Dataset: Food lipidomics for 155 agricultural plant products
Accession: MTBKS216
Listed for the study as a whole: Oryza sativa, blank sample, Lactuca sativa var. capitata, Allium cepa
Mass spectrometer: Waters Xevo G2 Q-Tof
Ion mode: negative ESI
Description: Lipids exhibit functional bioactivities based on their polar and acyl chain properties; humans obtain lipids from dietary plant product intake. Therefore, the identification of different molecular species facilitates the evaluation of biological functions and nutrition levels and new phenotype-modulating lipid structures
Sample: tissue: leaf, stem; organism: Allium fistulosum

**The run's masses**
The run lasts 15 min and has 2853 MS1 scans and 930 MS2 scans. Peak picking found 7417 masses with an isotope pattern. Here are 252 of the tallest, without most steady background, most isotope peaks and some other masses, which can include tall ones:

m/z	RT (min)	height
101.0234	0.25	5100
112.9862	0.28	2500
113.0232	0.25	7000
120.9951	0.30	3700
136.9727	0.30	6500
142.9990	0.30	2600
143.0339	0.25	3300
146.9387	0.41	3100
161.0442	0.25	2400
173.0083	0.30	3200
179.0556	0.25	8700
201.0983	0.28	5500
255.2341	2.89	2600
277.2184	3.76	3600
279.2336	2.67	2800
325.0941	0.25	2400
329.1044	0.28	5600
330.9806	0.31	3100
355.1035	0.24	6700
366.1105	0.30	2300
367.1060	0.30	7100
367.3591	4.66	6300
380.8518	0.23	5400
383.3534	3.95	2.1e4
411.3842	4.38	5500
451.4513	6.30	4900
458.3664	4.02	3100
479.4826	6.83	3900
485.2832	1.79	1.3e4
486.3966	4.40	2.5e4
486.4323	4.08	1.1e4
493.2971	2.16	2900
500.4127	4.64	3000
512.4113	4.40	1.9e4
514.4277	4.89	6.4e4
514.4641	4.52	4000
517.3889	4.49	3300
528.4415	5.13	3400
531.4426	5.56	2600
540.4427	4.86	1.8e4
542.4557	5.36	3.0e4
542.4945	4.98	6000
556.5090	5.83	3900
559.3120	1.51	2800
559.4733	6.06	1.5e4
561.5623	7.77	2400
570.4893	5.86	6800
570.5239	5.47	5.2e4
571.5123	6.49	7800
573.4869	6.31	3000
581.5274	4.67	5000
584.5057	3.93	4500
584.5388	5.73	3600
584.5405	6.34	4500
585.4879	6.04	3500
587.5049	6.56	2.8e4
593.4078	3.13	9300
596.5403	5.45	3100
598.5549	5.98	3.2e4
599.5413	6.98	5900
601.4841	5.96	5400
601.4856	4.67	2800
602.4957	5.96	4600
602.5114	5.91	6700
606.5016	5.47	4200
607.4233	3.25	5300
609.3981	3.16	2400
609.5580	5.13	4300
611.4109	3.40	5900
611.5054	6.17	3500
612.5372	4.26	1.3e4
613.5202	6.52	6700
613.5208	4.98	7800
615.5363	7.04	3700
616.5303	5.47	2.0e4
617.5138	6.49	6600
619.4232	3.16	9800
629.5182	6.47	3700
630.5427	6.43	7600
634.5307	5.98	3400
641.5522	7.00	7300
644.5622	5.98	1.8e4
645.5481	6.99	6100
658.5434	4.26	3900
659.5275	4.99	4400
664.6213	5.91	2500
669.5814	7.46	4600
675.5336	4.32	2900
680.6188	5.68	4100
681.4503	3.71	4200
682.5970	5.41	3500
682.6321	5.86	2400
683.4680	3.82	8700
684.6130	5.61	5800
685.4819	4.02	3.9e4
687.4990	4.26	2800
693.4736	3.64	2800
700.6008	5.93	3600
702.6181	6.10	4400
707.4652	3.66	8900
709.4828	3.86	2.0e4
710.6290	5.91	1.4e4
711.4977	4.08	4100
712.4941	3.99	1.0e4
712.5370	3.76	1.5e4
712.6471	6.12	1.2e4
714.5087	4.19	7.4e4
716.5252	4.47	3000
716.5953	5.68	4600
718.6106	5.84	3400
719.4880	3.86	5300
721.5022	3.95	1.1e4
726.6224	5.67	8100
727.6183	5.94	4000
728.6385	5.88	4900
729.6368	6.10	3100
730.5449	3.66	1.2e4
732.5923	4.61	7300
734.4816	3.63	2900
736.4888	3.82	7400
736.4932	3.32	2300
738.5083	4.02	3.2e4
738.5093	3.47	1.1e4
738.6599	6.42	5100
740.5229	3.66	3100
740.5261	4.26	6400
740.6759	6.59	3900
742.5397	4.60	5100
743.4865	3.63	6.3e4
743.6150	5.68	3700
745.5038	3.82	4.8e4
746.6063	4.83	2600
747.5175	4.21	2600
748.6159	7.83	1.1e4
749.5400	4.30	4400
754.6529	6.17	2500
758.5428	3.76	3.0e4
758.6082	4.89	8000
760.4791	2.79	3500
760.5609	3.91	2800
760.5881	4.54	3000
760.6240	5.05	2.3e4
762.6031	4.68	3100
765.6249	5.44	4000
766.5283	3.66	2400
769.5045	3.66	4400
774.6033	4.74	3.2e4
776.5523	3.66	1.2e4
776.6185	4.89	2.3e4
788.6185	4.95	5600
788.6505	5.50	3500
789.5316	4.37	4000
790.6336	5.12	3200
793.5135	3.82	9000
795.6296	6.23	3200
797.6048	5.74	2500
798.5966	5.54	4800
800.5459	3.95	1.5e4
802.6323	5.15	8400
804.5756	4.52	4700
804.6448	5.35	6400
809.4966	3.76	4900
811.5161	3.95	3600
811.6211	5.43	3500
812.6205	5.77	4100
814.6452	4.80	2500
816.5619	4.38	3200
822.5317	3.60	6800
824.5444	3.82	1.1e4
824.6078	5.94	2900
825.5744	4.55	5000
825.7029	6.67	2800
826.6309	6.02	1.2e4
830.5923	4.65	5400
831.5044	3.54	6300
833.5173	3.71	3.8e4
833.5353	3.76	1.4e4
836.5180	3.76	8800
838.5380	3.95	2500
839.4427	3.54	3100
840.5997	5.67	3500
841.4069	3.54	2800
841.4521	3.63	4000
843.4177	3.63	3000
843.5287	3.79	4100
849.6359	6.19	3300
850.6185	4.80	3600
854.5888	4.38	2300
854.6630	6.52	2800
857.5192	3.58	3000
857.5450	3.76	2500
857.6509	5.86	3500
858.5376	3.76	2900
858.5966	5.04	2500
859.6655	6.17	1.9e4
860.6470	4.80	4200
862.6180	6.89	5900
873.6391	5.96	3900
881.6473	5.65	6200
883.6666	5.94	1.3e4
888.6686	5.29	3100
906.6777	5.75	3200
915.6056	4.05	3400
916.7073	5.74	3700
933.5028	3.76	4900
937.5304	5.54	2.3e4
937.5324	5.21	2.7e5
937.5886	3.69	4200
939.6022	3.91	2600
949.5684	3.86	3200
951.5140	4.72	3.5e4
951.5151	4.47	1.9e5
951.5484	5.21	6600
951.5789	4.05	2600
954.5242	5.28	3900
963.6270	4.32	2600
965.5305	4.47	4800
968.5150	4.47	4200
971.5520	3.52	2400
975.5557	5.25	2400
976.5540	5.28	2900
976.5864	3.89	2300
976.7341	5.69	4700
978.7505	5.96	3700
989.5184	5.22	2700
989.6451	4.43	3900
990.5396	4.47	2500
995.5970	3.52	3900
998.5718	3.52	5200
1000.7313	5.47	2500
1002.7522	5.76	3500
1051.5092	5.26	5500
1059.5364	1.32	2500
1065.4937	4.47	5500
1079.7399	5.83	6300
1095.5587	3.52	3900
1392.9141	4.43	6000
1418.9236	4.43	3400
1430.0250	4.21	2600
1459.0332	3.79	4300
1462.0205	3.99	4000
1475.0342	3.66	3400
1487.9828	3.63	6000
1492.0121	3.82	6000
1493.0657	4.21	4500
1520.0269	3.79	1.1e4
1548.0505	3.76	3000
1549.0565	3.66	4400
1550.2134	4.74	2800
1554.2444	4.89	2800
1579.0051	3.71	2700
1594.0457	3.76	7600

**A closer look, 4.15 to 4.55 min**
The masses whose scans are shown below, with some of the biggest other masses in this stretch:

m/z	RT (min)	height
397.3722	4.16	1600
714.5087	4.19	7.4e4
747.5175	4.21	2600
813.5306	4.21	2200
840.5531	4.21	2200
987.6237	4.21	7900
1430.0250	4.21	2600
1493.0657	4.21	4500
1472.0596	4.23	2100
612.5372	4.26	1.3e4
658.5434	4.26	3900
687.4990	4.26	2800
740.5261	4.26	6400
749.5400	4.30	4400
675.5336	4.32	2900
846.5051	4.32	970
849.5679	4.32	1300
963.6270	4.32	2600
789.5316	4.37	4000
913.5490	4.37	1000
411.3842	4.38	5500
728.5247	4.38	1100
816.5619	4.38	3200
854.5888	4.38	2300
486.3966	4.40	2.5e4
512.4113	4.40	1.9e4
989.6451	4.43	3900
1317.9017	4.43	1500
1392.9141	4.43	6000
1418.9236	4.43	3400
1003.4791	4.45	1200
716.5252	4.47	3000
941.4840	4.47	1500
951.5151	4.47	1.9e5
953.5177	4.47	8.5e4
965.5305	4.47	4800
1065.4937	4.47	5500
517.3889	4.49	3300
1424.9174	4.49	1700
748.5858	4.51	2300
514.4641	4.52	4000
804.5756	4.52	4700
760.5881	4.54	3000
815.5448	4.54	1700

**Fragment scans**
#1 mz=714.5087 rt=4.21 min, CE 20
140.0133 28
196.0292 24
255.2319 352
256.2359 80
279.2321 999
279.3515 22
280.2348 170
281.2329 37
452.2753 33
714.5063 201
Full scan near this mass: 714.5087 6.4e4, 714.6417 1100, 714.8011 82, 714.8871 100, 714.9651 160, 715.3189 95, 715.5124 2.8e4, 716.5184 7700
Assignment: phosphatidylethanolamine; PE 16:0_18:2; C39H74NO8P; [M-H]-.
Peaks:
- 714.5063 = precursor
- 279.2321 = C18H31O2-
- 255.2319 = C16H31O2-

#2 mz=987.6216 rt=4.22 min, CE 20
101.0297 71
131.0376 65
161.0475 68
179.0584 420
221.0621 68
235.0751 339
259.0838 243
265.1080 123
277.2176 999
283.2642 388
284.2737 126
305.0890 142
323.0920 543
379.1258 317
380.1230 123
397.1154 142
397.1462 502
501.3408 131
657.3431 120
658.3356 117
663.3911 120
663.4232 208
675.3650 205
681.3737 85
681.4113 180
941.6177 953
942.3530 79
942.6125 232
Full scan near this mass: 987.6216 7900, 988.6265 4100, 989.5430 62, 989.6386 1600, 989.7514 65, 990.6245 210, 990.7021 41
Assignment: Ion formula probably C52H92O15P-.
Peaks:
- 681.4113 = C37H62O9P-
- 663.4232 = C34H64O10P-
- 663.3911 = C33H60O11P-
- 657.3431 = C33H54O11P-
- 501.3408 = C27H49O8-
- 305.0890 = C12H17O9-
- 283.2642 = C18H35O2-
- 277.2176 = C18H29O2-
- 265.1080 = C14H17O5-
- 259.0838 = C11H15O7-
- 221.0621 = C15H9O2-

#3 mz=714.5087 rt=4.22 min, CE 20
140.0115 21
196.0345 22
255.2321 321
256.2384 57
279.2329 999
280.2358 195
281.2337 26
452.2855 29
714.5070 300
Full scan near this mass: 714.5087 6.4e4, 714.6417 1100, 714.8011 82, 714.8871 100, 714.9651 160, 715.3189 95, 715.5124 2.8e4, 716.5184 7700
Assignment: Lipid: PE 16:0_18:2 (C39H74NO8P, [M-H]-).
Peaks:
- 714.5070 = precursor
- 279.2329 = C18H31O2-
- 255.2321 = C16H31O2-

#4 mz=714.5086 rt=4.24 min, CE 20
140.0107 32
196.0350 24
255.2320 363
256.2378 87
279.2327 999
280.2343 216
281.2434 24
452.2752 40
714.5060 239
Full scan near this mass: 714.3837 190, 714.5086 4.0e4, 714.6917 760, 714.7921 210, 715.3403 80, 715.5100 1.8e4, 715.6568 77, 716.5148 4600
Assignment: Level 3: PE 16:0_18:2 | C39H74NO8P | [M-H]-.
Peaks:
- 714.5060 = precursor
- 279.2327 = C18H31O2-
- 255.2320 = C16H31O2-

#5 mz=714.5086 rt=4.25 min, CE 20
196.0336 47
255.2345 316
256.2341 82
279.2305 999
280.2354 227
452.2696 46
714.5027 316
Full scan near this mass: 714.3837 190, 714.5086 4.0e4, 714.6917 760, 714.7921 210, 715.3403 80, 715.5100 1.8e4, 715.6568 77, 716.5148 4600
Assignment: C39H74NO8P, seen as [M-H]-: PE 16:0_18:2. Belongs to phosphatidylethanolamine.
Peaks:
- 714.5027 = precursor
- 255.2345 = C16H31O2-

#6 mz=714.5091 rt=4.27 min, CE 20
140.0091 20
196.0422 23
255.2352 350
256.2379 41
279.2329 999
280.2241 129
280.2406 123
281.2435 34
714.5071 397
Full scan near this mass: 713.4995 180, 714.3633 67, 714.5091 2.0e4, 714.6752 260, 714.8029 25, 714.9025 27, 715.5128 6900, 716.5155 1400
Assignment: C39H74NO8P, seen as [M-H]-: PE 16:0_18:2. Belongs to phosphatidylethanolamine.
Peaks:
- 714.5071 = precursor
- 279.2329 = C18H31O2-

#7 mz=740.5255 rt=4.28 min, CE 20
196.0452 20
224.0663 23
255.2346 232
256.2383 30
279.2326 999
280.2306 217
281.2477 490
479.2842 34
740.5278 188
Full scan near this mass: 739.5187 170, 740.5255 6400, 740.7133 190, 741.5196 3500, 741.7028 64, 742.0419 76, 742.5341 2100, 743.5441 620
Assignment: C41H75NO8P-; most likely C41H76NO8P as [M-H]-. No structure assigned.
Peaks:
- 740.5278 = precursor
- 281.2477 = C18H33O2-
- 279.2326 = C18H31O2-
- 255.2346 = C16H31O2-

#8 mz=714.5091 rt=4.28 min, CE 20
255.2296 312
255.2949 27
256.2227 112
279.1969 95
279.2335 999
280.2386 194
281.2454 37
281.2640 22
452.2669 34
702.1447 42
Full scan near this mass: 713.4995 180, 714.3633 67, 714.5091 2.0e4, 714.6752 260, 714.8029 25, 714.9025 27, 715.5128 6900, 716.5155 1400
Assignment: C39H73NO8P-; most likely C39H74NO8P as [M-H]-. No structure assigned. This scan alone may not settle the call.
Peaks:
- 279.2335 = C18H31O2-
- 279.1969 = C17H27O3-

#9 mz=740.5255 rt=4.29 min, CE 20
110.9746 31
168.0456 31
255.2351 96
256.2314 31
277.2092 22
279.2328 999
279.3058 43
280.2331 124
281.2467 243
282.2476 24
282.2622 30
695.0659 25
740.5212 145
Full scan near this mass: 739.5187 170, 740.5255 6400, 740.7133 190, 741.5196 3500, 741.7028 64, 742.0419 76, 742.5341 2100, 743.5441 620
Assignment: phosphatidylethanolamine; PE 18:1_18:2; C41H76NO8P; [M-H]-.
Peaks:
- 740.5212 = precursor
- 279.3058 = C20H39-
- 279.2328 = C18H31O2-

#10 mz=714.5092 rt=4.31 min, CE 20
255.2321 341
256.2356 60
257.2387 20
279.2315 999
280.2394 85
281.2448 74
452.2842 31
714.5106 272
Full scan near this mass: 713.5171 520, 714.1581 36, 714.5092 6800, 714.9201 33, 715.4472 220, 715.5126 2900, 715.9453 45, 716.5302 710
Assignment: C39H73NO8P-; most likely C39H74NO8P as [M-H]-. No structure assigned.
Peaks:
- 714.5106 = precursor
- 279.2315 = C18H31O2-
- 255.2321 = C16H31O2-

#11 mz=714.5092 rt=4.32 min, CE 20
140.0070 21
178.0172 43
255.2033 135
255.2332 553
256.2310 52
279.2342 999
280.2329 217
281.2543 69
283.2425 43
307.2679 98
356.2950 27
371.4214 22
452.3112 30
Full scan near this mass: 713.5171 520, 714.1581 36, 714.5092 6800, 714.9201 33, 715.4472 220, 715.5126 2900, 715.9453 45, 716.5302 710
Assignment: [M-H]- of PE 16:0_18:2, C39H74NO8P (rule-based lipid annotation).
Peaks:
- 283.2425 = C21H31-
- 279.2342 = C18H31O2-
- 255.2332 = C16H31O2-

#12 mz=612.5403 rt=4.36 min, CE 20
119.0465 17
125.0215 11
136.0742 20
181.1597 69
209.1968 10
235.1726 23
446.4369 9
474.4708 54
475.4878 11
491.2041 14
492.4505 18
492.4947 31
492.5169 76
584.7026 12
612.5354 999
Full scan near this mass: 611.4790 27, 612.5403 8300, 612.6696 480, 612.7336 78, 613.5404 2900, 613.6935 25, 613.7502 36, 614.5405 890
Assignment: Candidate ion formulas, none certain: C40H70NO3- 0.20. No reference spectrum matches.

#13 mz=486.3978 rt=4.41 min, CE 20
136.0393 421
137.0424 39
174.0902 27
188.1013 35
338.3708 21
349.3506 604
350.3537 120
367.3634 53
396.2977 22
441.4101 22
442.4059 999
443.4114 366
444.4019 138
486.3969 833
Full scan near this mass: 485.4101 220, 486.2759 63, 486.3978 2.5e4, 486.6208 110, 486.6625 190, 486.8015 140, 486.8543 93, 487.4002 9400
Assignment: The ion is C31H52NO3-. This scan alone may not settle the call.

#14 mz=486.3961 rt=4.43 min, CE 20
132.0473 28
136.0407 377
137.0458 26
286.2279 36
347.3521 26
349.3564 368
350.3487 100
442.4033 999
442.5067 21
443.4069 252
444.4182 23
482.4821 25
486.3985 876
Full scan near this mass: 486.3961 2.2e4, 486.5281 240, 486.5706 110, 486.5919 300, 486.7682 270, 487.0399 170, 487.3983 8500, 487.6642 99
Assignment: [M-H]- of C31H53NO3; a weak lead is 2-(tetracosanoylamino)benzoic acid, CCCCCCCCCCCCCCCCCCCCCCCC(=O)Nc1ccccc1C(=O)O or something close to it. Likely class: Benzene and substituted derivatives. This scan alone may not settle the call.
Peaks:
- 486.3985 = precursor
- 442.4033 = C30H52NO- (loss of CO2)
- 136.0407 = C7H6NO2-

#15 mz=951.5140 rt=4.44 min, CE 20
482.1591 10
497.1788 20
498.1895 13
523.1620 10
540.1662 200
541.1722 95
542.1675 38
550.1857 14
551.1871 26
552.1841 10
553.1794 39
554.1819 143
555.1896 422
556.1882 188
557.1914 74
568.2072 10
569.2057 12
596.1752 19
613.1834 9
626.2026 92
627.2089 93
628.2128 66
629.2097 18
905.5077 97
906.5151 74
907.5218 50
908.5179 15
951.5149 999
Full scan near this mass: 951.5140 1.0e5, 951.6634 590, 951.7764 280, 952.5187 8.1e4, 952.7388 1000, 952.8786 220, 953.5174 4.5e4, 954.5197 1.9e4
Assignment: Mass differences fit CO2 to 907.5218, CH2O2 to 905.5077. No confident formula. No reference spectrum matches.

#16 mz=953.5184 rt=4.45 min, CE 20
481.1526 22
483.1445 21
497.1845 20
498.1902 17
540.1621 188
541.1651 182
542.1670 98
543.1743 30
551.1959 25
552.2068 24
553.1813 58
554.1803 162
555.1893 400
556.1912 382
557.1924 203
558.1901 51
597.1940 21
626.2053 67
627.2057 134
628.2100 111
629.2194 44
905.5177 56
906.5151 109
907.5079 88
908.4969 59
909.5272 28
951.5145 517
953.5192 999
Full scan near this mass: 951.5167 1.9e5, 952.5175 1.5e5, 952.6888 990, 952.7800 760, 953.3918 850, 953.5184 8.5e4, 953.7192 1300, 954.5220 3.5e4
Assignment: Mass differences fit CH3NO to 908.4969, CH4S to 905.5177. No confident formula. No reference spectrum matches.

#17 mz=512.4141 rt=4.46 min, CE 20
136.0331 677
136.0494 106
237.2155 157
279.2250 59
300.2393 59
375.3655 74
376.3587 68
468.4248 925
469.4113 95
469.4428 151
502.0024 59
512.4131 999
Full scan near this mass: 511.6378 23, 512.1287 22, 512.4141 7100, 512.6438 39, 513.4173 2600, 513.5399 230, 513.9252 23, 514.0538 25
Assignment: The ion is C33H54NO3-. This scan alone may not settle the call.

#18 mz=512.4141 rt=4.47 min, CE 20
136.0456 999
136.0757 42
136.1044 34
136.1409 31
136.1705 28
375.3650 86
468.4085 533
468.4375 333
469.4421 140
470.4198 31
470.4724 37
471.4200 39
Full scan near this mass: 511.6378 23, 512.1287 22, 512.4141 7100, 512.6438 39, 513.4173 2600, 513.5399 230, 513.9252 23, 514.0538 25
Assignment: Ion formula probably C33H54NO3-. This scan alone may not settle the call. Much of the strong signal is not assigned to this ion.

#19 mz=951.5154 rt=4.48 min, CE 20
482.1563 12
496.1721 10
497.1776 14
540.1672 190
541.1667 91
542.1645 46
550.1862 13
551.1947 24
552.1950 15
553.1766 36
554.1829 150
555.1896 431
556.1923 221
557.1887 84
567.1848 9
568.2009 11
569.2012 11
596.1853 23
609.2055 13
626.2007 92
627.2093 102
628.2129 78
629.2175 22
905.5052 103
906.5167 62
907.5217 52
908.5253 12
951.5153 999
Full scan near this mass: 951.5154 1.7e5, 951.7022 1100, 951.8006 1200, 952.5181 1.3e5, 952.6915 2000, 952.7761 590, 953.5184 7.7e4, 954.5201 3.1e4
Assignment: Mass differences fit CO2 to 907.5217, CH2O2 to 905.5052. No confident formula. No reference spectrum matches.

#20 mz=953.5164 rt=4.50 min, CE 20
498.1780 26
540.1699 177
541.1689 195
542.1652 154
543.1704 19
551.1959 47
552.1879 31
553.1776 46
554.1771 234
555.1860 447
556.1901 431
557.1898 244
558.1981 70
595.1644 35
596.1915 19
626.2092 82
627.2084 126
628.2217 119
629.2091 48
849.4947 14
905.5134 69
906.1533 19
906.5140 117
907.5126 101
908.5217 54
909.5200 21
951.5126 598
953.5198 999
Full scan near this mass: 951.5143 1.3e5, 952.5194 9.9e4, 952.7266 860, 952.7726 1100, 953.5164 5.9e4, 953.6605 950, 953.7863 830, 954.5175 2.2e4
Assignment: Mass differences fit CH2O2 to 907.5126, CH4S to 905.5134. No confident formula. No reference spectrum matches.

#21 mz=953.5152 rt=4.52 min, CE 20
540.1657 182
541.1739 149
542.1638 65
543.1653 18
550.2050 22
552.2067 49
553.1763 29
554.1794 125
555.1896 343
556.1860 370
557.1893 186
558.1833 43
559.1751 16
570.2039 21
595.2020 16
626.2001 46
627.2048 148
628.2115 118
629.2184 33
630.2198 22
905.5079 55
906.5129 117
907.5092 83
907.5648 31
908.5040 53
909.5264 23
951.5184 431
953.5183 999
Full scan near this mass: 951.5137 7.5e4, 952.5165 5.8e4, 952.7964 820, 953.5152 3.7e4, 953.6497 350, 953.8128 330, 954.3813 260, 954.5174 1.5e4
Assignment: Mass differences fit CH2O2 to 907.5092, CH4S to 905.5079. No confident formula. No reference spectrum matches.

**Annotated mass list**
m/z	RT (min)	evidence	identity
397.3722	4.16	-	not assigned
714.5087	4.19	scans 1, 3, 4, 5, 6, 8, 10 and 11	PE 16:0_18:2, C39H74NO8P [M-H]-
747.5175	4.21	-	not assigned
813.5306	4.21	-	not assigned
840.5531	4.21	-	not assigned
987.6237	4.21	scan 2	tentatively C52H92O15P-
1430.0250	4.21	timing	probably [2M-H]- of the molecule that gives 714.5087 (PE 16:0_18:2)
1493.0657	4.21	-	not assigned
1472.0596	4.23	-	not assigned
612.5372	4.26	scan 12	not assigned
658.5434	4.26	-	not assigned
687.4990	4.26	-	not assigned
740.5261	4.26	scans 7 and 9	PE 18:1_18:2, C41H76NO8P [M-H]-
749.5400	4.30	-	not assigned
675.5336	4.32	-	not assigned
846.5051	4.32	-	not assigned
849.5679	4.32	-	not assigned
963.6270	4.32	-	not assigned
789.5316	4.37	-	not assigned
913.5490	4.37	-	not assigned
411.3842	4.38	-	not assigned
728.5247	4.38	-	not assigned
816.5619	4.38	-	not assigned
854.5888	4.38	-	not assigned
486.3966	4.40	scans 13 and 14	tentatively 2-(tetracosanoylamino)benzoic acid or an isomer, C31H53NO3 [M-H]-
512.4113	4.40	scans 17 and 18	probably C33H54NO3-
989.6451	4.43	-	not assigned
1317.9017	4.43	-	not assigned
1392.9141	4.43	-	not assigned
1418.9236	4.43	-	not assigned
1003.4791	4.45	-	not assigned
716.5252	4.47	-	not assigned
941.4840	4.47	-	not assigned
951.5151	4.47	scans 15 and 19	not assigned
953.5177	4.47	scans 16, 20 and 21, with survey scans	probably an isotope peak of 951.5151
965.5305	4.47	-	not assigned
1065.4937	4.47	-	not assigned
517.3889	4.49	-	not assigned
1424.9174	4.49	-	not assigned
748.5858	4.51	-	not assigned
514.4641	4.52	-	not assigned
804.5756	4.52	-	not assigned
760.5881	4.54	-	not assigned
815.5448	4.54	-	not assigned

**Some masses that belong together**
- At 4.19 min, 2 masses probably come from one molecule, PE 16:0_18:2 (C39H74NO8P): 714.5087 [M-H]- and 1430.0250 [2M-H]-.